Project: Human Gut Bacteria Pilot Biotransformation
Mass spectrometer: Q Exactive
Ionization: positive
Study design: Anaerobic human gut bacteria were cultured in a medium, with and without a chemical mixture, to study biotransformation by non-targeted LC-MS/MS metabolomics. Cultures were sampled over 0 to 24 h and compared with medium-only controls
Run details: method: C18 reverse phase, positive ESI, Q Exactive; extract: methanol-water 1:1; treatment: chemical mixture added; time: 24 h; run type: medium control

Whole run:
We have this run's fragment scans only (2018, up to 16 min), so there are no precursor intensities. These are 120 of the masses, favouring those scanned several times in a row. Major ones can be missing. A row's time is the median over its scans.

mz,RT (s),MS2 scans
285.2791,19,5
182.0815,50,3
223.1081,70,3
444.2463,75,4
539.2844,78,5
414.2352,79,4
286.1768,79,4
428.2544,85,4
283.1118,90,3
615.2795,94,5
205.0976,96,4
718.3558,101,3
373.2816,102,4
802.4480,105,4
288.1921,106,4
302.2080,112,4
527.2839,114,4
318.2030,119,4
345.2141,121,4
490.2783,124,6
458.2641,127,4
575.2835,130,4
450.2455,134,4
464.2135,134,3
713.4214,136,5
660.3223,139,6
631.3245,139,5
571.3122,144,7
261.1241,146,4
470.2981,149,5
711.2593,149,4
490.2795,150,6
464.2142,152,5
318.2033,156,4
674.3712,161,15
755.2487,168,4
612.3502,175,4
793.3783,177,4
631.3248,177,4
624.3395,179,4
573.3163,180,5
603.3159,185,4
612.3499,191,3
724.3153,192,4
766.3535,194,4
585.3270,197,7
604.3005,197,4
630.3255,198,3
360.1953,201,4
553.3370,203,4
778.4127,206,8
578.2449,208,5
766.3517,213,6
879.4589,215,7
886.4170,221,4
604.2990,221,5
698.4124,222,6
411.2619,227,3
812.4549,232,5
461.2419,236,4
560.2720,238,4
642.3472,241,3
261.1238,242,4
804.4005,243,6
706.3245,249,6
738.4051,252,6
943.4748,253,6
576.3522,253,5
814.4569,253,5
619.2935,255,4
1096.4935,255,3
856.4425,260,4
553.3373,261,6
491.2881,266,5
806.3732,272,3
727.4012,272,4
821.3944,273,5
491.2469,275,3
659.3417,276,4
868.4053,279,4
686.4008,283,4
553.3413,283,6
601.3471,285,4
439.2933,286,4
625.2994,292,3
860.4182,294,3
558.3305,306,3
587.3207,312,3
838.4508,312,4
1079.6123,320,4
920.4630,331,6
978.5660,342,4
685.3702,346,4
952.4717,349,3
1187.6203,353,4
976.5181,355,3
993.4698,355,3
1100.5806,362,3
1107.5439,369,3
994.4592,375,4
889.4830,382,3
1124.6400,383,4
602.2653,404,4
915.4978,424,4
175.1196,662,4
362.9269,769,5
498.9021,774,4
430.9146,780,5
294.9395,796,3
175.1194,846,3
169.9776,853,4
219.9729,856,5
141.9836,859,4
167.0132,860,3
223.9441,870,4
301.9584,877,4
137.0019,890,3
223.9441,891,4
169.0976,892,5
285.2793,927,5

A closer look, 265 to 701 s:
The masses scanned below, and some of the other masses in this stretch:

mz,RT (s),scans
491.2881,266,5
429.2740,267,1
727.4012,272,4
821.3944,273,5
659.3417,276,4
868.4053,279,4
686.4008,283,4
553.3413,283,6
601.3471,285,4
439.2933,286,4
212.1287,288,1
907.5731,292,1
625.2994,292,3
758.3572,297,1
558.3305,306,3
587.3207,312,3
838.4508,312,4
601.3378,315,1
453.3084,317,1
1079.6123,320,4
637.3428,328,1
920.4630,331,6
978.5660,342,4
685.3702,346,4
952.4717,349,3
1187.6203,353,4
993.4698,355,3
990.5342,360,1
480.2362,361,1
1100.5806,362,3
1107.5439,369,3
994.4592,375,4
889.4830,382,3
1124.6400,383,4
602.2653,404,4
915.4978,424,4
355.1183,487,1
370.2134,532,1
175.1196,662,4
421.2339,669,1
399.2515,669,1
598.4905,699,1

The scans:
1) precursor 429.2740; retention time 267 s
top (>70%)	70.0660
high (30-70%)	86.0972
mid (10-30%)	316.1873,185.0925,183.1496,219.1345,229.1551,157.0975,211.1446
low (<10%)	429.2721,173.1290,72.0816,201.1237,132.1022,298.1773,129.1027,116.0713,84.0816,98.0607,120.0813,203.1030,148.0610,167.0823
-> Ion C20H37N4O6+, likely [M+H]+ of C20H36N4O6; structure open. Confidence 1.00.
Annotated peaks:
  70.0660 C4H8N+
  72.0816 C4H10N+
  86.0972 C5H12N+
  132.1022 C6H14NO2+
  157.0975 C7H13N2O2+
  173.1290 C8H17N2O2+
  183.1496 C10H19N2O+
  185.0925 C8H13N2O3+
  201.1237 C9H17N2O3+
  211.1446 C11H19N2O2+
  219.1345 C9H19N2O4+
  229.1551 C11H21N2O3+
  298.1773 C14H24N3O4+
  316.1873 C14H26N3O5+
  429.2721 C20H37N4O6+ (precursor)

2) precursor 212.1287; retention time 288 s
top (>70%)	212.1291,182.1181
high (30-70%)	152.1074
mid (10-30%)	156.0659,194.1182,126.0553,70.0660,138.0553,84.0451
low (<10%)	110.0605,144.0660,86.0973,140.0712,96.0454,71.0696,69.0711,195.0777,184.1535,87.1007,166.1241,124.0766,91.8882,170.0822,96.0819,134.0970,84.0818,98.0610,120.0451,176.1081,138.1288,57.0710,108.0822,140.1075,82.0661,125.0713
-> Composition C11H18NO3+; not identified further. Confidence 0.98.
Annotated peaks:
  69.0711 C5H9+
  70.0660 C4H8N+
  84.0451 C4H6NO+
  86.0973 C5H12N+
  96.0454 C5H6NO+
  110.0605 C6H8NO+
  126.0553 C6H8NO2+ (C5H10O lost)
  138.0553 C7H8NO2+ (C4H10O lost)
  140.0712 C7H10NO2+ (C4H8O lost)
  144.0660 C6H10NO3+ (C5H8 lost)
  152.1074 C9H14NO+ (C2H4O2 lost)
  156.0659 C7H10NO3+ (C4H8 lost)
  166.1241 C10H16NO+ (CH2O2 lost)
  182.1181 C10H16NO2+ (CH2O lost)
  194.1182 C11H16NO2+ (H2O lost)
  212.1291 C11H18NO3+ (precursor)

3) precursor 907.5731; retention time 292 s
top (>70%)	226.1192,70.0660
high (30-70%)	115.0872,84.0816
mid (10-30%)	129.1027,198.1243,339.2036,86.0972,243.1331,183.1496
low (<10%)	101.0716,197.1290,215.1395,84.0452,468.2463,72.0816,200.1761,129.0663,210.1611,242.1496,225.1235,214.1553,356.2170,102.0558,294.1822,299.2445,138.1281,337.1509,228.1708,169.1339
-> By mass alone: 129.1027 C6H13N2O+, 115.0872 C5H11N2O+, 101.0716 C4H9N2O+, 86.0972 C5H12N+, 84.0816 C5H10N+, 84.0452 C4H6NO+, 72.0816 C4H10N+. Commonly read as 86.0972 (leucine or isoleucine immonium), 84.0816 (lysine or pipecolate immonium), though other structures fit. Formula: undetermined. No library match.

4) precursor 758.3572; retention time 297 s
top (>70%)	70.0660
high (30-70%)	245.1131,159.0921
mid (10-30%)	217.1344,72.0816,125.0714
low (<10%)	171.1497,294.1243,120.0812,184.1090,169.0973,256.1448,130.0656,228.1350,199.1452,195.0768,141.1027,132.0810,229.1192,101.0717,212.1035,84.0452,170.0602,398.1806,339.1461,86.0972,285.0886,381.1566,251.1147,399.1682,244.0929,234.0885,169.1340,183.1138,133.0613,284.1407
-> By mass alone: 171.1497 C9H19N2O+, 159.0921 C10H11N2+, 141.1027 C7H13N2O+, 132.0810 C9H10N+, 130.0656 C9H8N+, 125.0714 C6H9N2O+, 120.0812 C8H10N+, 101.0717 C4H9N2O+, 84.0452 C4H6NO+, 72.0816 C4H10N+. Commonly read as 159.0921 (tryptophan immonium), though other structures fit. Formula: undetermined. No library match.

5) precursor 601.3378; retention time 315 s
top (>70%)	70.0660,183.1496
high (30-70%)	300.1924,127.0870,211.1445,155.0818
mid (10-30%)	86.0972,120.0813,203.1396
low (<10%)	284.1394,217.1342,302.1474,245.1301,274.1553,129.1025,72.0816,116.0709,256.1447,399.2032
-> Composition C30H45N6O7+; not identified further. Confidence 0.99. Class: Polypeptides.
Annotated peaks:
  70.0660 C4H8N+
  86.0972 C5H12N+
  120.0813 C8H10N+
  127.0870 C6H11N2O+
  155.0818 C7H11N2O2+
  183.1496 C10H19N2O+
  203.1396 C9H19N2O3+
  211.1445 C11H19N2O2+
  217.1342 C13H17N2O+
  245.1301 C14H17N2O2+
  284.1394 C16H18N3O2+
  300.1924 C14H26N3O4+
  302.1474 C11H20N5O5+

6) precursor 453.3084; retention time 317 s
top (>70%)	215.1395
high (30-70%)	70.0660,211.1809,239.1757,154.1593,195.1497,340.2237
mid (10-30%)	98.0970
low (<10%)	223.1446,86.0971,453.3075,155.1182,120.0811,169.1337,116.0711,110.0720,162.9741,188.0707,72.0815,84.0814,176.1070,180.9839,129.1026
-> Ion C23H41N4O5+, likely [M+H]+ of C23H40N4O5; structure open. Confidence 0.94.
Annotated peaks:
  70.0660 C4H8N+
  86.0971 C5H12N+
  98.0970 C6H12N+
  120.0811 C8H10N+
  154.1593 C10H20N+
  155.1182 C8H15N2O+
  169.1337 C9H17N2O+
  195.1497 C11H19N2O+
  211.1809 C12H23N2O+
  215.1395 C10H19N2O3+
  223.1446 C12H19N2O2+
  239.1757 C13H23N2O2+
  340.2237 C17H30N3O4+
  453.3075 C23H41N4O5+ (precursor)

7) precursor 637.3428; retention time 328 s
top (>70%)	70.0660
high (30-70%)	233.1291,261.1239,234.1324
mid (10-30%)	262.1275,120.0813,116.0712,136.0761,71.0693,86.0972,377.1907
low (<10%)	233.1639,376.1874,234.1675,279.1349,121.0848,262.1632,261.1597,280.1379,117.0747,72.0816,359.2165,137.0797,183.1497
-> Ion C34H46N5O7+, likely [M+H]+ of C34H45N5O7; structure open. What was isolated is the M+1 isotope of that ion. Confidence 0.84.

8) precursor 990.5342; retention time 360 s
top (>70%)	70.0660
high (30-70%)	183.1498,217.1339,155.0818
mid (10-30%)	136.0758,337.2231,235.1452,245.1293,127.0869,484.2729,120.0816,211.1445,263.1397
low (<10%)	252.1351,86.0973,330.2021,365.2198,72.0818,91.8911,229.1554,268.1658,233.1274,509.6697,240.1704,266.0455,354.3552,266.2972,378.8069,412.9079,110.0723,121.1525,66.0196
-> Composition C50H72N9O12+; not identified further. Confidence 0.91. Class: Carboxylic acids and derivatives.
Annotated peaks:
  70.0660 C4H8N+
  72.0818 C4H10N+
  86.0973 C5H12N+
  120.0816 C8H10N+
  127.0869 C6H11N2O+
  136.0758 C8H10NO+
  155.0818 C7H11N2O2+
  183.1498 C10H19N2O+
  211.1445 C11H19N2O2+
  217.1339 C13H17N2O+
  229.1554 C11H21N2O3+
  235.1452 C13H19N2O2+
  245.1293 C14H17N2O2+
  252.1351 C12H18N3O3+
  263.1397 C14H19N2O3+
  268.1658 C13H22N3O3+
  337.2231 C16H33O7+

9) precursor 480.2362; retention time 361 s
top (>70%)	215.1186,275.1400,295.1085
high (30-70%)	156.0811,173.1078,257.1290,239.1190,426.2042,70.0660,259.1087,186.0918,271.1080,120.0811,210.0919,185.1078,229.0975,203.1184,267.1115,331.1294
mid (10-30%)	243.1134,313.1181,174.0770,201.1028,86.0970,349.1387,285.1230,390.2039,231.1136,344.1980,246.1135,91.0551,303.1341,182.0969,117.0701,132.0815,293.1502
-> Losses from the precursor: 3 H2O to 426.2042. By mass alone: 173.1078 C11H13N2+, 156.0811 C11H10N+, 132.0815 C9H10N+, 120.0811 C8H10N+, 117.0701 C9H9+, 91.0551 C7H7+, 86.0970 C5H12N+, 70.0660 C4H8N+. Commonly read as 120.0811 (phenylalanine immonium), 91.0551 (benzyl or tropylium), 86.0970 (leucine or isoleucine immonium), though other structures fit. Formula candidates: C24H30N7O4+ 0.27. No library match.

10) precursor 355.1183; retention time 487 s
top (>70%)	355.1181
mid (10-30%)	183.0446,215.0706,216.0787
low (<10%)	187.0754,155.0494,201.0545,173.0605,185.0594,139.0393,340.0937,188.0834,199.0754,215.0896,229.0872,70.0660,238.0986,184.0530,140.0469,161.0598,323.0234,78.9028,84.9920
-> Ion C20H19O6+, likely [M+H]+ of C20H18O6; structure open. Confidence 0.93.
Annotated peaks:
  84.9920 C3HO3+
  139.0393 C7H7O3+
  155.0494 C11H7O+
  161.0598 C10H9O2+
  173.0605 C11H9O2+
  183.0446 C12H7O2+
  185.0594 C12H9O2+
  187.0754 C12H11O2+
  188.0834 C12H12O2+•
  199.0754 C13H11O2+
  201.0545 C12H9O3+
  215.0706 C13H11O3+
  216.0787 C13H12O3+•
  229.0872 C14H13O3+
  355.1181 C20H19O6+ (precursor)

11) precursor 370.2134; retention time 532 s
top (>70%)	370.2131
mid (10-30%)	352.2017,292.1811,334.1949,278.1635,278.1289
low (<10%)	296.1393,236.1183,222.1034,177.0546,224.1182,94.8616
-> Ion C21H28N3O3+, likely [M+H]+ of C21H27N3O3; structure open. Confidence 0.84.
Annotated peaks:
  177.0546 C10H9O3+
  222.1034 C14H12N3+
  224.1182 C14H14N3+
  236.1183 C15H14N3+
  278.1635 C15H22N2O3+•
  292.1811 C19H22N3+ (C2H6O3 lost)
  296.1393 C17H18N3O2+ (C4H10O lost)
  352.2017 C21H26N3O2+ (H2O lost)
  370.2131 C21H28N3O3+ (precursor)

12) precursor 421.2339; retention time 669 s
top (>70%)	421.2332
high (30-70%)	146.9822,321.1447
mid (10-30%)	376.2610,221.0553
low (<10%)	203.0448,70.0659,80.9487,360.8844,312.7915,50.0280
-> [M+Na]+ of Tri(butoxyethyl)phosphate (C18H39O7P); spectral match. CCCCOCCOP(=O)(OCCOCCCC)OCCOCCCC. Class: Organic acids and derivatives / Organic phosphoric acids and derivatives.
Annotated peaks:
  146.9822 C2H5NaO4P+
  203.0448 C6H13NaO4P+
  221.0553 C6H15NaO5P+
  321.1447 C12H27NaO6P+
  421.2332 C18H39NaO7P+ (precursor)

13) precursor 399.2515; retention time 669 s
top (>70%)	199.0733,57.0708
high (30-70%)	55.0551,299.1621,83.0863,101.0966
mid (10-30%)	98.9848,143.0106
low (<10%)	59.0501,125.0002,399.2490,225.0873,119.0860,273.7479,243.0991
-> Comes out with scan 12, and together they fit one molecule, C18H39O7P, as [M+Na]+ there and [M+H]+ here. [M+H]+ of C18H39O7P: Tri(butoxyethyl)phosphate, CCCCOCCOP(=O)(OCCOCCCC)OCCOCCCC. Confidence 0.97. Class: Organic phosphoric acids and derivatives.
Annotated peaks:
  55.0551 C4H7+
  57.0708 C4H9+
  59.0501 C3H7O+
  83.0863 C6H11+
  98.9848 H4O4P+
  101.0966 C6H13O+
  125.0002 C2H6O4P+
  143.0106 C2H8O5P+
  199.0733 C6H16O5P+
  299.1621 C12H28O6P+
  399.2490 C18H40O7P+ (precursor)
Candidates for C18H39O7P [M+H]+, with the chance of each:
  Tri(butoxyethyl)phosphate, CCCCOCCOP(=O)(OCCOCCCC)OCCOCCCC: 0.97
  none of these: 0.03

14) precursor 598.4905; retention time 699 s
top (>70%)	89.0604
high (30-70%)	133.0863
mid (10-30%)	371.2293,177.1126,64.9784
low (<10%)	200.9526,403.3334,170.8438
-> Ion C31H68NO9+, likely [M+NH4]+ of C31H64O9; structure open. Confidence 0.91.
Annotated peaks:
  371.2293 C16H35O9+
Candidates for C31H64O9 [M+NH4]+, with the chance of each:
  CCCCCCCCCCCCCCCOCCOCCOCCOCCOCCOCCOCCOCCO: 0.26
  CCCCCCCCCCCCCC(C)OCCOCCOCCOCCOCCOCCOCCOCCO (in silico): 0.05
  CC(C)CCCC(C)CCCC(C)CCOCCOCCOCCOCCOCCOCCOCCOCCO: 0.04
  none of these: 0.65

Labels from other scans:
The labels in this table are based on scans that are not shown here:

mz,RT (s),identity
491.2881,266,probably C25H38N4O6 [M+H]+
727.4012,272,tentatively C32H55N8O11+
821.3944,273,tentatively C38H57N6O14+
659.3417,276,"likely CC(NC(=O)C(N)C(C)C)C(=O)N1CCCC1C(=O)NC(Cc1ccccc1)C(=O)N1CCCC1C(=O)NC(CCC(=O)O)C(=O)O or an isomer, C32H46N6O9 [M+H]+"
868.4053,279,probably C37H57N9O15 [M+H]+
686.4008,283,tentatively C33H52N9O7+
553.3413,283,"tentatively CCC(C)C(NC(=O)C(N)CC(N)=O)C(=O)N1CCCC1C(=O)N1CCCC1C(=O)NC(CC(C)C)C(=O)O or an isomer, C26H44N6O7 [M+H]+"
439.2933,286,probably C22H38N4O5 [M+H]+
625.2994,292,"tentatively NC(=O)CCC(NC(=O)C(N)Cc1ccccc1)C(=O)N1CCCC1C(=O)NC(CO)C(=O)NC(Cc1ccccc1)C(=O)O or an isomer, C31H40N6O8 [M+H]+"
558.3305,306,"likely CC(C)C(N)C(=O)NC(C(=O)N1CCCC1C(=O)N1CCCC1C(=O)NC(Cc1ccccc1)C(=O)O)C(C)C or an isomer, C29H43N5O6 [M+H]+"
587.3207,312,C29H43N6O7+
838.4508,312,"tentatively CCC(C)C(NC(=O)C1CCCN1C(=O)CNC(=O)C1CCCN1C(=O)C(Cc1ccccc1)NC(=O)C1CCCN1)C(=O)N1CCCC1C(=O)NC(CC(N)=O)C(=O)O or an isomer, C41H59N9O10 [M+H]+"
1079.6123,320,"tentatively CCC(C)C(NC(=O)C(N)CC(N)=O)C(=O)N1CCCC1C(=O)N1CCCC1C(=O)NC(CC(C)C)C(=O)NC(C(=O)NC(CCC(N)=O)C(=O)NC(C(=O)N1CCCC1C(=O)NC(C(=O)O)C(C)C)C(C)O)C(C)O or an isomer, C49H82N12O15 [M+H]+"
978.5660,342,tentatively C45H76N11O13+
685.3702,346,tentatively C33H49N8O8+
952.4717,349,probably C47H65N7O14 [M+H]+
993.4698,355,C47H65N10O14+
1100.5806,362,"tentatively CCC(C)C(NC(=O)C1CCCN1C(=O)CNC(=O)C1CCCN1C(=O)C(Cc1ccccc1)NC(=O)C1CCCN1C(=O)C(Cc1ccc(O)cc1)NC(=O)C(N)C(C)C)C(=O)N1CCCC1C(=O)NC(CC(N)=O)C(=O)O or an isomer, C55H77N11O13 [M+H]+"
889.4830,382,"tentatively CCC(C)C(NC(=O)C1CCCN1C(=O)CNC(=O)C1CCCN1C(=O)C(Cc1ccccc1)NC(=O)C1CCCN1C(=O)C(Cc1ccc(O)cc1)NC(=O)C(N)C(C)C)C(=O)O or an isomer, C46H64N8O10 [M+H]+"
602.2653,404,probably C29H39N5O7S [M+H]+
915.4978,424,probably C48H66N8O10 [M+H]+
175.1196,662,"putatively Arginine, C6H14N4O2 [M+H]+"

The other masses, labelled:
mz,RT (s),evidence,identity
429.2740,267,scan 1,probably C20H36N4O6 [M+H]+
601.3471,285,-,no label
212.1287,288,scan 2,C11H18NO3+
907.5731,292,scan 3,no label
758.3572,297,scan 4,no label
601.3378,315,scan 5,C30H45N6O7+
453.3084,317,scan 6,probably C23H40N4O5 [M+H]+
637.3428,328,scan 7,perhaps an isotope peak of C34H46N5O7+
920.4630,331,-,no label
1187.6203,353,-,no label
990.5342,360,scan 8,C50H72N9O12+
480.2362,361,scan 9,no label
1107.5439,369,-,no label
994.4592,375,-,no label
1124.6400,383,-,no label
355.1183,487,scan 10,probably C20H18O6 [M+H]+
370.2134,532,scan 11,probably C21H27N3O3 [M+H]+
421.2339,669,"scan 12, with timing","probably [M+Na]+ of the molecule that gives 399.2515 (Tri(butoxyethyl)phosphate), usually a lab contaminant"
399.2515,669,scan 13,"Tri(butoxyethyl)phosphate, C18H39O7P [M+H]+, usually a lab contaminant"
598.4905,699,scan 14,"probably C31H64O9 [M+NH4]+, in a PEG-type series, so probably a contaminant"

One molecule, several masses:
- At 669 s, 2 masses probably come from one molecule, Tri(butoxyethyl)phosphate (C18H39O7P), usually a lab contaminant: 399.2515 [M+H]+ and 421.2339 [M+Na]+.